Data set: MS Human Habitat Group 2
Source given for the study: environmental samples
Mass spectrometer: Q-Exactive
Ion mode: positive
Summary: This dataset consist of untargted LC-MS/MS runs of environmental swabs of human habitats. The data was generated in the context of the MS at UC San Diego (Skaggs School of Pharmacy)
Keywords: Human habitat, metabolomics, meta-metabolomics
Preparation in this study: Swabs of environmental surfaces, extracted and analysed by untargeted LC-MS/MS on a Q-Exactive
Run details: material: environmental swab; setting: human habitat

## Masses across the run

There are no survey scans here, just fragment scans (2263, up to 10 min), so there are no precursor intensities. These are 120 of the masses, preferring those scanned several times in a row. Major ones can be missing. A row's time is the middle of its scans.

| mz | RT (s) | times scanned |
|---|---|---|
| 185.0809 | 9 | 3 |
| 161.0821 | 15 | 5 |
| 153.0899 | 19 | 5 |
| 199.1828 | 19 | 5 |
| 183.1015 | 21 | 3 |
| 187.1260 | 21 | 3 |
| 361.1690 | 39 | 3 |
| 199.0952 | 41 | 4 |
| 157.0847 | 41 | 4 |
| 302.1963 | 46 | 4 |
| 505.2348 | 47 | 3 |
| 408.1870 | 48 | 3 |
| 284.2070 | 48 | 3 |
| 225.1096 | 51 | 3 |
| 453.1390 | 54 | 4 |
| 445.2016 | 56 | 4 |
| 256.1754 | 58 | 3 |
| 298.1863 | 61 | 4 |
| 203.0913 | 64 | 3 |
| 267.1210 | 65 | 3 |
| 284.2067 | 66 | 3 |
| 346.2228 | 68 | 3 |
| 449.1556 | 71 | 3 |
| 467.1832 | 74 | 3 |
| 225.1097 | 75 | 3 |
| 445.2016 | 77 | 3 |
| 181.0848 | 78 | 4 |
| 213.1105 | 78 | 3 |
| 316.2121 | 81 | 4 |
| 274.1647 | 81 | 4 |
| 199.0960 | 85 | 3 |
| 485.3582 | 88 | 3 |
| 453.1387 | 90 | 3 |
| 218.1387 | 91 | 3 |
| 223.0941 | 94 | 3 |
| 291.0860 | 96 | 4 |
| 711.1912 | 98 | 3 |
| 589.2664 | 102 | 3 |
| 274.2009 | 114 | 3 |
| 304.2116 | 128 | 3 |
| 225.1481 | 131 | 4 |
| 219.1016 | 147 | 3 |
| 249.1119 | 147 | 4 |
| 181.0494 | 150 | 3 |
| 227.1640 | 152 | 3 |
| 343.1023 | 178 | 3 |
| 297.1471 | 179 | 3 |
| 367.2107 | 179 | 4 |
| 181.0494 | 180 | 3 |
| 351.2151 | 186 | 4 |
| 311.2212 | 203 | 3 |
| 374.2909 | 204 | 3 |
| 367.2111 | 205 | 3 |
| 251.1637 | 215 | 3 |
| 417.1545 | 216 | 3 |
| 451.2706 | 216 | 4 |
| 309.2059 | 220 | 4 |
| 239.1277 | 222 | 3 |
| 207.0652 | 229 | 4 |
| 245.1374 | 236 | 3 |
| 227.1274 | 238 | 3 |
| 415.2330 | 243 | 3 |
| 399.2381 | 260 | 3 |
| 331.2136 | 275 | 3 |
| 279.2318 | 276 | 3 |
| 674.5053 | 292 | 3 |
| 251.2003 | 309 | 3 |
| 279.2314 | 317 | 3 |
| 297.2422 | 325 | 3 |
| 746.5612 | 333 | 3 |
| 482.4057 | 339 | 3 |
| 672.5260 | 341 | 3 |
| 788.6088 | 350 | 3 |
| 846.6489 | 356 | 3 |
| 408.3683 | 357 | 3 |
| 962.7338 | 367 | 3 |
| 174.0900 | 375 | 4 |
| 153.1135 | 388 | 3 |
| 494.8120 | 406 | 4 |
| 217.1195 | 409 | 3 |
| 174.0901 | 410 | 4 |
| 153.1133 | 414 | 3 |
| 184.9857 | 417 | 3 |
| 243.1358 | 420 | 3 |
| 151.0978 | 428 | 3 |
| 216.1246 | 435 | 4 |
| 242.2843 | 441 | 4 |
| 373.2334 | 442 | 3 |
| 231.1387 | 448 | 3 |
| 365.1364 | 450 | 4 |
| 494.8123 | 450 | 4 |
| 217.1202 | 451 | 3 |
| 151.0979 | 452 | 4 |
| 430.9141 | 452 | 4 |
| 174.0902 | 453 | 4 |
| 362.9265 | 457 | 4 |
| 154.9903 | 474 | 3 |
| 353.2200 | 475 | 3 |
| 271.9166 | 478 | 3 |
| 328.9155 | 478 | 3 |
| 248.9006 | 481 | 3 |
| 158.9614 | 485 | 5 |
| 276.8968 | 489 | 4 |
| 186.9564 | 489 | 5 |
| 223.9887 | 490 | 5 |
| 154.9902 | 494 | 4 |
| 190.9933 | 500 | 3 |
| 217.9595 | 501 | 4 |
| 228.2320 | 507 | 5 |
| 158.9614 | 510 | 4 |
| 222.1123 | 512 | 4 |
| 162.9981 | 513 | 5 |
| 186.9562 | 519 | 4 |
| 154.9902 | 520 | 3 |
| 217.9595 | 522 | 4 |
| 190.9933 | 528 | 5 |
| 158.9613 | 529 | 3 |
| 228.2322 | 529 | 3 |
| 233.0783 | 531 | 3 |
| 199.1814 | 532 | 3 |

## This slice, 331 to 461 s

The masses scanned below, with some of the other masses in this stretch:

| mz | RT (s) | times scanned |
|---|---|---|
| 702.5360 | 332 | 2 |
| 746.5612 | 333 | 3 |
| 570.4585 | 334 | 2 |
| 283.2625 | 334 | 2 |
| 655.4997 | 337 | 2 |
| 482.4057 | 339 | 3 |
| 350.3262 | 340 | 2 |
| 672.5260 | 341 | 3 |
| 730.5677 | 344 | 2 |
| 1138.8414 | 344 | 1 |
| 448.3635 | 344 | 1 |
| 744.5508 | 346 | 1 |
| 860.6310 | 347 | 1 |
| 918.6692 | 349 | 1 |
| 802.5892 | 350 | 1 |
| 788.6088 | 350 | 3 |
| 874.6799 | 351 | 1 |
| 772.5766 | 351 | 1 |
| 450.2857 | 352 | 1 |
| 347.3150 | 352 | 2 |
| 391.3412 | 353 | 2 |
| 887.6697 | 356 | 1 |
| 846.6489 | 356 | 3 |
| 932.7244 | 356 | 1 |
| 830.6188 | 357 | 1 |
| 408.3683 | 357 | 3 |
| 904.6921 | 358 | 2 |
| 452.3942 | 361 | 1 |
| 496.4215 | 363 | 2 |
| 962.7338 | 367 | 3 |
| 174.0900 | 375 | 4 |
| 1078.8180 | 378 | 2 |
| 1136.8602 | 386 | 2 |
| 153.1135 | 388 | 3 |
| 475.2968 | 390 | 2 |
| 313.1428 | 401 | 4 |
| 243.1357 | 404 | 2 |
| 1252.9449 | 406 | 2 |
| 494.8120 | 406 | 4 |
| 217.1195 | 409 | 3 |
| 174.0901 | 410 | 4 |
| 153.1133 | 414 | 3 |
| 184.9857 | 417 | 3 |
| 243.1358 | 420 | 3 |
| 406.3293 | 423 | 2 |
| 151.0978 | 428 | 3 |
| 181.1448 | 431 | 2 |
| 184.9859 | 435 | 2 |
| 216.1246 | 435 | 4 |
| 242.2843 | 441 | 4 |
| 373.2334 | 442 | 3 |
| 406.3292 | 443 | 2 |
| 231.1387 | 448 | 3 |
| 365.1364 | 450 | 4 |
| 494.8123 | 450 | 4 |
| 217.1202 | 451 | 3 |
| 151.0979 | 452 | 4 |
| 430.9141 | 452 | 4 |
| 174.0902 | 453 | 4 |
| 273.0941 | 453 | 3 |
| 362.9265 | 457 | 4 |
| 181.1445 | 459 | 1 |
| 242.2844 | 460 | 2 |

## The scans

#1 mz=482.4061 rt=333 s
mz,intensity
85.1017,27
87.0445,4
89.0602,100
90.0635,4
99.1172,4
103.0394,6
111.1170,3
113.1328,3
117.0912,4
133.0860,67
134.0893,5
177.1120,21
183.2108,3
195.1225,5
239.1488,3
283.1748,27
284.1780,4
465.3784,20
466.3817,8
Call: Ion C25H56NO7+, likely [M+NH4]+ of C25H52O7; structure open. Confidence 0.99. Likely class: Organooxygen compounds.
Annotated peaks:
465.3784 C25H53O7+ (loss of NH3)
283.1748 C12H27O7+
195.1225 C8H19O5+
103.0394 C4H7O3+
99.1172 C7H15+
85.1017 C6H13+

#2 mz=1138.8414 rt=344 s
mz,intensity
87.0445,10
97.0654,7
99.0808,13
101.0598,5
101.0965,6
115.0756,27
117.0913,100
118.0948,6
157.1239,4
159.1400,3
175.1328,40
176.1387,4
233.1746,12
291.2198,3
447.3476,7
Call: Tentatively CC(O)COC(C)COC(C)COC(C)COC(C)COC(C)COC(C)COC(C)COC(C)COC(C)COC(C)COC(C)COC(C)COC(C)COC(C)COC(C)COC(C)COC(C)COC(C)CO (C57H116O20, [M+NH4]+). Confidence 0.62.
Structure candidates for C57H116O20 [M+NH4]+, most likely first:
CC(O)COC(C)COC(C)COC(C)COC(C)COC(C)COC(C)COC(C)COC(C)COC(C)COC(C)COC(C)COC(C)COC(C)COC(C)COC(C)COC(C)COC(C)COC(C)CO, p=0.62
not listed, p=0.38
Annotated peaks:
447.3476 C28H47O4+
233.1746 C12H25O4+
175.1328 C9H19O3+
117.0913 C6H13O2+
115.0756 C6H11O2+
101.0965 C6H13O+
101.0598 C5H9O2+
99.0808 C6H11O+
97.0654 C6H9O+
87.0445 C4H7O2+

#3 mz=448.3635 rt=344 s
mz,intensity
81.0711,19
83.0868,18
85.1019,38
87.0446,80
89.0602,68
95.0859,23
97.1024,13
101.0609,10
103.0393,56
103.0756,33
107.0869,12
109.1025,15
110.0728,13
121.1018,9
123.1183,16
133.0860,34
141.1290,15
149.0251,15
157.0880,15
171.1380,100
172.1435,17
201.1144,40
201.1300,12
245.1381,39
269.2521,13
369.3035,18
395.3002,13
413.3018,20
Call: Best ion formula, uncertain: C24H50NO6+. Confidence 0.68.
Structure candidates for C24H46O6 [M+NH4]+, most likely first:
Sorbitan stearate, CCCCCCCCCCCCCCCCCC(=O)OCC(O)C1OCC(O)C1O, p=0.22
not listed, p=0.78
Annotated peaks:
245.1381 C12H21O5+
171.1380 C10H19O2+
157.0880 C11H11N+•
121.1018 C9H13+
103.0756 C5H11O2+
103.0393 C4H7O3+
95.0859 C7H11+
87.0446 C4H7O2+
85.1019 C6H13+

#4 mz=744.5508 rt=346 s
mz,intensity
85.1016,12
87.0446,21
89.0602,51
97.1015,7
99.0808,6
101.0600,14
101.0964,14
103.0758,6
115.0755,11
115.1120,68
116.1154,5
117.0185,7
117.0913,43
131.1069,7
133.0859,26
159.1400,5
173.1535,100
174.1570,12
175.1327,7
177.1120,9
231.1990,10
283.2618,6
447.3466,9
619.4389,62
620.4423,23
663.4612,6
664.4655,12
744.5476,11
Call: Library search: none. No confident formula. By mass alone: 173.1535 C10H21O2+, 133.0859 C6H13O3+, 131.1069 C7H15O2+, 117.0913 C6H13O2+, 117.0185 C4H5O4+, 115.1120 C7H15O+, 115.0755 C6H11O2+, 103.0758 C5H11O2+, 101.0964 C6H13O+, 101.0600 C5H9O2+, 99.0808 C6H11O+, 97.1015 C7H13+, 89.0602 C4H9O2+, 87.0446 C4H7O2+, 85.1016 C6H13+. Possible markers: 133.0859 (polyethylene glycol unit), 89.0602 (polyethylene glycol unit).

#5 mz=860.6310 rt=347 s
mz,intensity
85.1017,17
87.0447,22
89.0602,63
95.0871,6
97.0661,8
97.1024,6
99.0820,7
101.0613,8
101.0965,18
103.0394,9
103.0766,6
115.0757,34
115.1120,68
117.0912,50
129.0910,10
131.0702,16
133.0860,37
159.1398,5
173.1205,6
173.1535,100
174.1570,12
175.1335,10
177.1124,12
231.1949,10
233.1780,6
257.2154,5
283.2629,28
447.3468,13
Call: Best ion formula, uncertain: C43H90NO15+. Another ion of the same compound would help confirm this. Confidence 0.60.
Annotated peaks:
447.3468 C28H47O4+
283.2629 C18H35O2+
177.1124 C8H17O4+
175.1335 C9H19O3+
173.1535 C10H21O2+
133.0860 C6H13O3+
131.0702 C6H11O3+
129.0910 C7H13O2+
117.0912 C6H13O2+
115.1120 C7H15O+
115.0757 C6H11O2+
103.0394 C4H7O3+
101.0965 C6H13O+
97.1024 C7H13+
89.0602 C4H9O2+
87.0447 C4H7O2+
85.1017 C6H13+

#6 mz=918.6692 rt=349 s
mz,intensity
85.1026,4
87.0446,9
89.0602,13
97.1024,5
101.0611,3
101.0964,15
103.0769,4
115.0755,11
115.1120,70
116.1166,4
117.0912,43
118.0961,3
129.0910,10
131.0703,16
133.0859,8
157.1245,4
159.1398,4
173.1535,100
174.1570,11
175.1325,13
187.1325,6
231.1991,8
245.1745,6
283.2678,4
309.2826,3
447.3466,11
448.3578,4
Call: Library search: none. No confident formula. By mass alone: 173.1535 C10H21O2+, 133.0859 C6H13O3+, 131.0703 C6H11O3+, 129.0910 C7H13O2+, 117.0912 C6H13O2+, 115.1120 C7H15O+, 115.0755 C6H11O2+, 101.0964 C6H13O+, 89.0602 C4H9O2+, 87.0446 C4H7O2+.

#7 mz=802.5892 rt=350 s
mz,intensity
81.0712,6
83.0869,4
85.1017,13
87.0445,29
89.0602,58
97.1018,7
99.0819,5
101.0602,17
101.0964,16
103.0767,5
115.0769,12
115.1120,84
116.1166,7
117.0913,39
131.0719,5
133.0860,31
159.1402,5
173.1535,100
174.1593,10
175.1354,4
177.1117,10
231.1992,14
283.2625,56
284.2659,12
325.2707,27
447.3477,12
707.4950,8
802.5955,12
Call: Best ion formula, uncertain: C40H84NO14+. Another ion of the same compound would help confirm this. Confidence 0.55.
Annotated peaks:
802.5955 C40H84NO14+ precursor
707.4950 C37H71O12+
231.1992 C16H25N+•
177.1117 C8H17O4+
173.1535 C10H21O2+
133.0860 C6H13O3+
117.0913 C6H13O2+
115.1120 C7H15O+
101.0964 C6H13O+
101.0602 C5H9O2+
97.1018 C7H13+
89.0602 C4H9O2+
87.0445 C4H7O2+
85.1017 C6H13+

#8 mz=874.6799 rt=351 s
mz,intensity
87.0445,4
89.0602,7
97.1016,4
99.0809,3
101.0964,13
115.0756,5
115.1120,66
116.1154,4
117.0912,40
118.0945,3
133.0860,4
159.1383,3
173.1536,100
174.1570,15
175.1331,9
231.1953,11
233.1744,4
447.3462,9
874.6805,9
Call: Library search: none. No confident formula. By mass alone: 173.1536 C10H21O2+, 117.0912 C6H13O2+, 115.1120 C7H15O+, 115.0756 C6H11O2+, 101.0964 C6H13O+, 89.0602 C4H9O2+.

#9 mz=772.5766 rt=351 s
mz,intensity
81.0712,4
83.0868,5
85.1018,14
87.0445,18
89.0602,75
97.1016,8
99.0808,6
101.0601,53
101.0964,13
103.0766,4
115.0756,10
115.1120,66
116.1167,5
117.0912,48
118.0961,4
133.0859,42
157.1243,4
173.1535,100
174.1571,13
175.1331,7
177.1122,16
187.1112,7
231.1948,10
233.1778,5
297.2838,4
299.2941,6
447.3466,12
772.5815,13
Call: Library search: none. No confident formula. By mass alone: 173.1535 C10H21O2+, 133.0859 C6H13O3+, 117.0912 C6H13O2+, 115.1120 C7H15O+, 115.0756 C6H11O2+, 101.0964 C6H13O+, 101.0601 C5H9O2+, 99.0808 C6H11O+, 97.1016 C7H13+, 89.0602 C4H9O2+, 87.0445 C4H7O2+, 85.1018 C6H13+. Possible markers: 133.0859 (polyethylene glycol unit), 89.0602 (polyethylene glycol unit).

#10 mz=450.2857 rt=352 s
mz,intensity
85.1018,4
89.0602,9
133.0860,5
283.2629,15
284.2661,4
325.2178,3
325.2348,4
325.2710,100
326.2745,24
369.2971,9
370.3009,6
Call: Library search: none. No confident formula. By mass alone: 133.0860 C6H13O3+, 89.0602 C4H9O2+.

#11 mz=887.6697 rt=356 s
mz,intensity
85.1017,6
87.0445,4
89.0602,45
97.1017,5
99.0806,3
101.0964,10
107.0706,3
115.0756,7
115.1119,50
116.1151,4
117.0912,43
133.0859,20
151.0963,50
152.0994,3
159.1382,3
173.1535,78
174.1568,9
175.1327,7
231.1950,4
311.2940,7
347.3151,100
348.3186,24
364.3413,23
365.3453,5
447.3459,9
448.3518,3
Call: Best ion formula, uncertain: C46H95O15+. Confidence 0.61.
Structure candidates for C46H94O15 [M+H]+, most likely first:
CCCCOCC(C)OCC(C)OCC(C)OCC(C)OCC(C)OCC(C)OCC(C)OCC(C)OCC(C)OCC(C)OCC(C)OCC(C)OCC(C)OCC(C)O, p=0.18
CCCCOC(C)COC(C)COC(C)COC(C)COC(C)COC(C)COC(C)COC(C)COC(C)COC(C)COC(C)COC(C)COC(C)COC(C)CO, p=0.12
not listed, p=0.70
Annotated peaks:
175.1327 C9H19O3+
173.1535 C10H21O2+
151.0963 C6H15O4+
133.0859 C6H13O3+
117.0912 C6H13O2+
115.1119 C7H15O+
115.0756 C6H11O2+
101.0964 C6H13O+
97.1017 C7H13+
89.0602 C4H9O2+
85.1017 C6H13+

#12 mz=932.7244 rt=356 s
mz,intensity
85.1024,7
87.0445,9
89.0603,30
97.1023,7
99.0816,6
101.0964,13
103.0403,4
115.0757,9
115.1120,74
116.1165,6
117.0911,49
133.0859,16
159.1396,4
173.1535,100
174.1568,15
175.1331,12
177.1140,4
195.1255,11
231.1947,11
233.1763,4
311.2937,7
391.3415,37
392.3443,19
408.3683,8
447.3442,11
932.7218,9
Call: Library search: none. No confident formula. By mass alone: 173.1535 C10H21O2+, 133.0859 C6H13O3+, 117.0911 C6H13O2+, 115.1120 C7H15O+, 115.0757 C6H11O2+, 101.0964 C6H13O+, 89.0603 C4H9O2+, 87.0445 C4H7O2+. Possible markers: 133.0859 (polyethylene glycol unit), 89.0603 (polyethylene glycol unit).

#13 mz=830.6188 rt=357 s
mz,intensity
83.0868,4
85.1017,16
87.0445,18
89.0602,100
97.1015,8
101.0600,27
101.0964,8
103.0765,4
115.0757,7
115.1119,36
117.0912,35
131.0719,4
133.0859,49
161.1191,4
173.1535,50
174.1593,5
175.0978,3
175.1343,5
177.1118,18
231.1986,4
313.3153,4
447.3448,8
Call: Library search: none. No confident formula. By mass alone: 133.0859 C6H13O3+, 117.0912 C6H13O2+, 115.1119 C7H15O+, 115.0757 C6H11O2+, 101.0964 C6H13O+, 101.0600 C5H9O2+, 97.1015 C7H13+, 89.0602 C4H9O2+, 87.0445 C4H7O2+, 85.1017 C6H13+. Possible markers: 133.0859 (polyethylene glycol unit), 89.0602 (polyethylene glycol unit).

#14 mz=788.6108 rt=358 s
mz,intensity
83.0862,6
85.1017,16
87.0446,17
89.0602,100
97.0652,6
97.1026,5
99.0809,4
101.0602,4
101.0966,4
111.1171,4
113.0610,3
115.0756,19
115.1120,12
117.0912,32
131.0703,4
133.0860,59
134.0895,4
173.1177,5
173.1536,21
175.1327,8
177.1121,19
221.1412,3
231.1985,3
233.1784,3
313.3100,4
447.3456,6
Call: [M+NH4]+ of C40H82O13; a weak lead is CCCCCCCCCCCCCCCCOCCOCCOCCOCCOCCOCCOCCOCCOCCOCCOCCOCCO or something close to it. Confidence 0.52. Likely class: Organooxygen compounds.
Structure candidates for C40H82O13 [M+NH4]+, most likely first:
CCCCCCCCCCCCCCCCOCCOCCOCCOCCOCCOCCOCCOCCOCCOCCOCCOCCO, p=0.38
CCCCCCCCC(CCCCCC)COCCOCCOCCOCCOCCOCCOCCOCCOCCOCCOCCOCCO, p=0.05
CCCCCCCCCCCCC(CC)COCCOCCOCCOCCOCCOCCOCCOCCOCCOCCOCCOCCO, p=0.04
not listed, p=0.53
Annotated peaks:
177.1121 C8H17O4+
175.1327 C9H19O3+
173.1536 C10H21O2+
173.1177 C9H17O3+
133.0860 C6H13O3+
131.0703 C6H11O3+
117.0912 C6H13O2+
115.1120 C7H15O+
115.0756 C6H11O2+
101.0966 C6H13O+
101.0602 C5H9O2+
99.0809 C6H11O+
97.0652 C6H9O+
89.0602 C4H9O2+
87.0446 C4H7O2+
85.1017 C6H13+
83.0862 C6H11+

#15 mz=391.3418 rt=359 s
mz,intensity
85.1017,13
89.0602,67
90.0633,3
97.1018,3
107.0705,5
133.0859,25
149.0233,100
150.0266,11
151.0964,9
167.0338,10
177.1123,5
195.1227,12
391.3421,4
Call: Ion formula C22H47O5+; adduct and structure open. Confidence 1.00. Likely class: Organooxygen compounds. May be an in-source fragment.
Annotated peaks:
391.3421 C22H47O5+ precursor
195.1227 C8H19O5+
151.0964 C6H15O4+
107.0705 C4H11O3+
85.1017 C6H13+

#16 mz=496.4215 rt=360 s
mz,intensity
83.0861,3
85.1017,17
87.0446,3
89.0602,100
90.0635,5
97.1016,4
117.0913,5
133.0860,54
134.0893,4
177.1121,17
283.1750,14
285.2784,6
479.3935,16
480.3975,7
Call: [M+NH4]+ of C26H54O7; a weak lead is 3,6,9,12,15,18-Hexaoxadotriacontan-1-ol, CCCCCCCCCCCCCCOCCOCCOCCOCCOCCOCCO or something close to it. Confidence 0.59. Likely class: Organooxygen compounds.
Annotated peaks:
283.1750 C12H27O7+
117.0913 C6H13O2+
97.1016 C7H13+
85.1017 C6H13+

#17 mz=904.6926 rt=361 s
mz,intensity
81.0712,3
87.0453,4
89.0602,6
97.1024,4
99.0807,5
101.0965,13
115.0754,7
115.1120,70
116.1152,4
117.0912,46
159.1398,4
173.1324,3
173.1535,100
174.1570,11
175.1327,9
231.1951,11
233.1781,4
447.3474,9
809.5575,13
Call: Best ion formula, uncertain: C46H98NO15+. Confidence 0.66. Likely class: Organooxygen compounds.
Structure candidates for C46H94O15 [M+NH4]+, most likely first:
CCCCOCC(C)OCC(C)OCC(C)OCC(C)OCC(C)OCC(C)OCC(C)OCC(C)OCC(C)OCC(C)OCC(C)OCC(C)OCC(C)OCC(C)O, p=0.43
CCCCOC(C)COC(C)COC(C)COC(C)COC(C)COC(C)COC(C)COC(C)COC(C)COC(C)COC(C)COC(C)COC(C)COC(C)CO, p=0.09
not listed, p=0.48
Annotated peaks:
447.3474 C28H47O4+
231.1951 C13H27O3+
175.1327 C9H19O3+
173.1535 C10H21O2+
117.0912 C6H13O2+
115.1120 C7H15O+
115.0754 C6H11O2+
101.0965 C6H13O+
99.0807 C6H11O+
89.0602 C4H9O2+

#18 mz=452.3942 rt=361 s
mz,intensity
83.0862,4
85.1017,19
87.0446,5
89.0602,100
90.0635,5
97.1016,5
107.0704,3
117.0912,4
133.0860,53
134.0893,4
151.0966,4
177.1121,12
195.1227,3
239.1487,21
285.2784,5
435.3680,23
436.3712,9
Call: [M+NH4]+ of C24H50O6; a weak lead is CCCCCCCCCCCCCCOCCOCCOCCOCCOCCO or something close to it. Confidence 0.55. Likely class: Organooxygen compounds.
Annotated peaks:
435.3680 C24H51O6+ (loss of NH3)
239.1487 C10H23O6+
151.0966 C6H15O4+
97.1016 C7H13+
87.0446 C4H7O2+
85.1017 C6H13+

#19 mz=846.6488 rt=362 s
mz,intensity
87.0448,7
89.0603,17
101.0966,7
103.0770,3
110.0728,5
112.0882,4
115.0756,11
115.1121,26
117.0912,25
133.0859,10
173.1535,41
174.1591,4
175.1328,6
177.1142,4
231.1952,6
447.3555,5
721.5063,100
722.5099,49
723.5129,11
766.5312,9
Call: Best ion formula, uncertain: C43H92NO14+. A better scan would help confirm this. Much of the strong signal is not assigned to this ion.

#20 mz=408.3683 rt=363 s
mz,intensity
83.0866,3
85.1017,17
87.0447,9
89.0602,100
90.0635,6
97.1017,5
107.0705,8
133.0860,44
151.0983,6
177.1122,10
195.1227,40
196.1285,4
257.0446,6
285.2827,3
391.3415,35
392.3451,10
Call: [M+NH4]+ of C22H46O5; a weak lead is 2-[2-[2-(2-tetradecoxyethoxy)ethoxy]ethoxy]ethanol, CCCCCCCCCCCCCCOCCOCCOCCOCCO or something close to it. Confidence 0.69. Likely class: Organooxygen compounds.
Annotated peaks:
391.3415 C22H47O5+ (loss of NH3)
195.1227 C8H19O5+
107.0705 C4H11O3+
97.1017 C7H13+
87.0447 C4H7O2+
85.1017 C6H13+

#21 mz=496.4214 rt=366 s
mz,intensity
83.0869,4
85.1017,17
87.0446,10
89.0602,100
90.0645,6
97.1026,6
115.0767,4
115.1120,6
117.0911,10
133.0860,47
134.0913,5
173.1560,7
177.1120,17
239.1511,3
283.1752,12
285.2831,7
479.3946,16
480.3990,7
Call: [M+NH4]+ of C26H54O7; a weak lead is 3,6,9,12,15,18-Hexaoxadotriacontan-1-ol, CCCCCCCCCCCCCCOCCOCCOCCOCCOCCOCCO or something close to it. Confidence 0.58. Likely class: Organooxygen compounds.
Annotated peaks:
479.3946 C26H55O7+ (loss of NH3)
283.1752 C12H27O7+
117.0911 C6H13O2+
115.1120 C7H15O+
87.0446 C4H7O2+
85.1017 C6H13+

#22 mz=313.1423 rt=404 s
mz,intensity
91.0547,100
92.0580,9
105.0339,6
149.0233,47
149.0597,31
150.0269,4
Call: [M+H]+ of C19H20O4; a weak lead is Benzyl butyl phthalate, CCCCOC(=O)c1ccccc1C(=O)OCc1ccccc1 or something close to it. Confidence 0.66. Likely class: Benzene and substituted derivatives.
Annotated peaks:
149.0597 C9H9O2+
149.0233 C8H5O3+
105.0339 C7H5O+
91.0547 C7H7+

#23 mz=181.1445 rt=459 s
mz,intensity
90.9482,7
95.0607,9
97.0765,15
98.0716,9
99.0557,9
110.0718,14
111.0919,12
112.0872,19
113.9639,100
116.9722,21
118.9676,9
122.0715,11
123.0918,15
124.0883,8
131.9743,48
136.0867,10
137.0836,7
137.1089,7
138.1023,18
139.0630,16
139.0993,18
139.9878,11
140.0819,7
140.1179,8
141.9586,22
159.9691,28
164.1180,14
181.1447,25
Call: Best ion formula, uncertain: C9H17N4+. The call may need more than this one scan. Much of the strong signal is not assigned to this ion.

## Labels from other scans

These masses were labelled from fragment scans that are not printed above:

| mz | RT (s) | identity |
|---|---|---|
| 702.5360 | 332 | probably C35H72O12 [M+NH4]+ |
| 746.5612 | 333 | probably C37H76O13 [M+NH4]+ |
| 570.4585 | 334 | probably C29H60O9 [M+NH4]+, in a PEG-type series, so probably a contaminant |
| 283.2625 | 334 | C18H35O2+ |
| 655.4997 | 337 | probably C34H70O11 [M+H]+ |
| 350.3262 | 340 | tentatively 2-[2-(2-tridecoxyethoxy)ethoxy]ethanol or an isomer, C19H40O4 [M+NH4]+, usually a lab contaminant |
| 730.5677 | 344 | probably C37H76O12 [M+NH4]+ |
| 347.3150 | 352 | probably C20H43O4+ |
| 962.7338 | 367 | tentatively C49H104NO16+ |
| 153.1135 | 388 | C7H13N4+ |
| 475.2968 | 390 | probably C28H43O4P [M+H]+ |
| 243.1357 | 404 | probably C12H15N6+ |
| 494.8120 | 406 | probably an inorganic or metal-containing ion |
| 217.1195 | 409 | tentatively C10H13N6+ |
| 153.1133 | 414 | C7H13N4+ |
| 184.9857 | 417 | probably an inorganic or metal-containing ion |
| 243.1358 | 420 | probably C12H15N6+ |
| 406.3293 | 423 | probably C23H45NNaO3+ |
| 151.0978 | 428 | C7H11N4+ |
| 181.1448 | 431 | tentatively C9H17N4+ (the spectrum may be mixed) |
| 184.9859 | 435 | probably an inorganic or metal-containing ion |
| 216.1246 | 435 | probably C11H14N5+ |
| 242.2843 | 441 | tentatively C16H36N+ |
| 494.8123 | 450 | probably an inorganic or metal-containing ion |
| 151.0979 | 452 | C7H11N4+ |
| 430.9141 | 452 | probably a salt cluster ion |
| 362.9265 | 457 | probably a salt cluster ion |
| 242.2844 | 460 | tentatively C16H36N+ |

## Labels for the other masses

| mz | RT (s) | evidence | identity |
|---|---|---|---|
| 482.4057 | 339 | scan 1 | probably C25H52O7 [M+NH4]+, in a PEG-type series, so probably a contaminant |
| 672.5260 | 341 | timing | probably [M+NH4]+ of the molecule that gives 655.4997 (C34H70O11) |
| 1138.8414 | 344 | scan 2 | tentatively CC(O)COC(C)COC(C)COC(C)COC(C)COC(C)COC(C)COC(C)COC(C)COC(C)COC(C)COC(C)COC(C)COC(C)COC(C)COC(C)COC(C)COC(C)COC(C)CO, C57H116O20 [M+NH4]+, usually a lab contaminant |
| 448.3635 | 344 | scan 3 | tentatively C24H50NO6+ |
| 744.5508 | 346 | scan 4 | unknown |
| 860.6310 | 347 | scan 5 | tentatively C43H90NO15+ |
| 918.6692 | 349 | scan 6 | unknown |
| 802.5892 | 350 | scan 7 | tentatively C40H84NO14+ |
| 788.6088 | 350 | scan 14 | tentatively CCCCCCCCCCCCCCCCOCCOCCOCCOCCOCCOCCOCCOCCOCCOCCOCCOCCO or an isomer, C40H82O13 [M+NH4]+, usually a lab contaminant |
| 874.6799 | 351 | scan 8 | unknown |
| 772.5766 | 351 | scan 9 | unknown |
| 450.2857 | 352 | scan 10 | unknown |
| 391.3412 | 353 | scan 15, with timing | probably [M+H]+ of the molecule that gives 408.3683 (C22H46O5), usually a lab contaminant |
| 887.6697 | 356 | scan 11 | tentatively C46H95O15+ |
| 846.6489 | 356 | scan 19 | tentatively C43H92NO14+ (the spectrum may be mixed) |
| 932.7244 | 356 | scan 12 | unknown |
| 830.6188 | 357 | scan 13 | unknown |
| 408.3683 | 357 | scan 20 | tentatively 2-[2-[2-(2-tetradecoxyethoxy)ethoxy]ethoxy]ethanol or an isomer, C22H46O5 [M+NH4]+, usually a lab contaminant |
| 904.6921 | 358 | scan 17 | tentatively C46H98NO15+ |
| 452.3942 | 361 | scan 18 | tentatively CCCCCCCCCCCCCCOCCOCCOCCOCCOCCO or an isomer, C24H50O6 [M+NH4]+, usually a lab contaminant |
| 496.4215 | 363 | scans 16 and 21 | tentatively 3,6,9,12,15,18-Hexaoxadotriacontan-1-ol or an isomer, C26H54O7 [M+NH4]+, usually a lab contaminant |
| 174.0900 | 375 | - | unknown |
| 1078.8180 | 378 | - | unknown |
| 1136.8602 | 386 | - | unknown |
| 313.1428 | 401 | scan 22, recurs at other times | tentatively Benzyl butyl phthalate or an isomer, C19H20O4 [M+H]+, usually a lab contaminant (perhaps background, or a peak's tail) |
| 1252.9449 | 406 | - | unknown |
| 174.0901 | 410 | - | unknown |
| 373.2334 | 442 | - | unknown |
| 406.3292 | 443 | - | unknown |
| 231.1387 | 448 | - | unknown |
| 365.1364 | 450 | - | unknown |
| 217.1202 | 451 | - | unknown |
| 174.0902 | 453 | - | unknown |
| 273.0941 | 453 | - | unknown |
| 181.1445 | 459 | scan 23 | tentatively C9H17N4+ (the spectrum may be mixed) |

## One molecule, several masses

- At 337 s, 2 masses probably come from one molecule, C34H70O11: 655.4997 [M+H]+ and 672.5260 [M+NH4]+.
- At 357 s, 2 masses probably come from one molecule, tentatively 2-[2-[2-(2-tetradecoxyethoxy)ethoxy]ethoxy]ethanol or an isomer (C22H46O5), usually a lab contaminant: 408.3683 [M+NH4]+ and 391.3412 [M+H]+.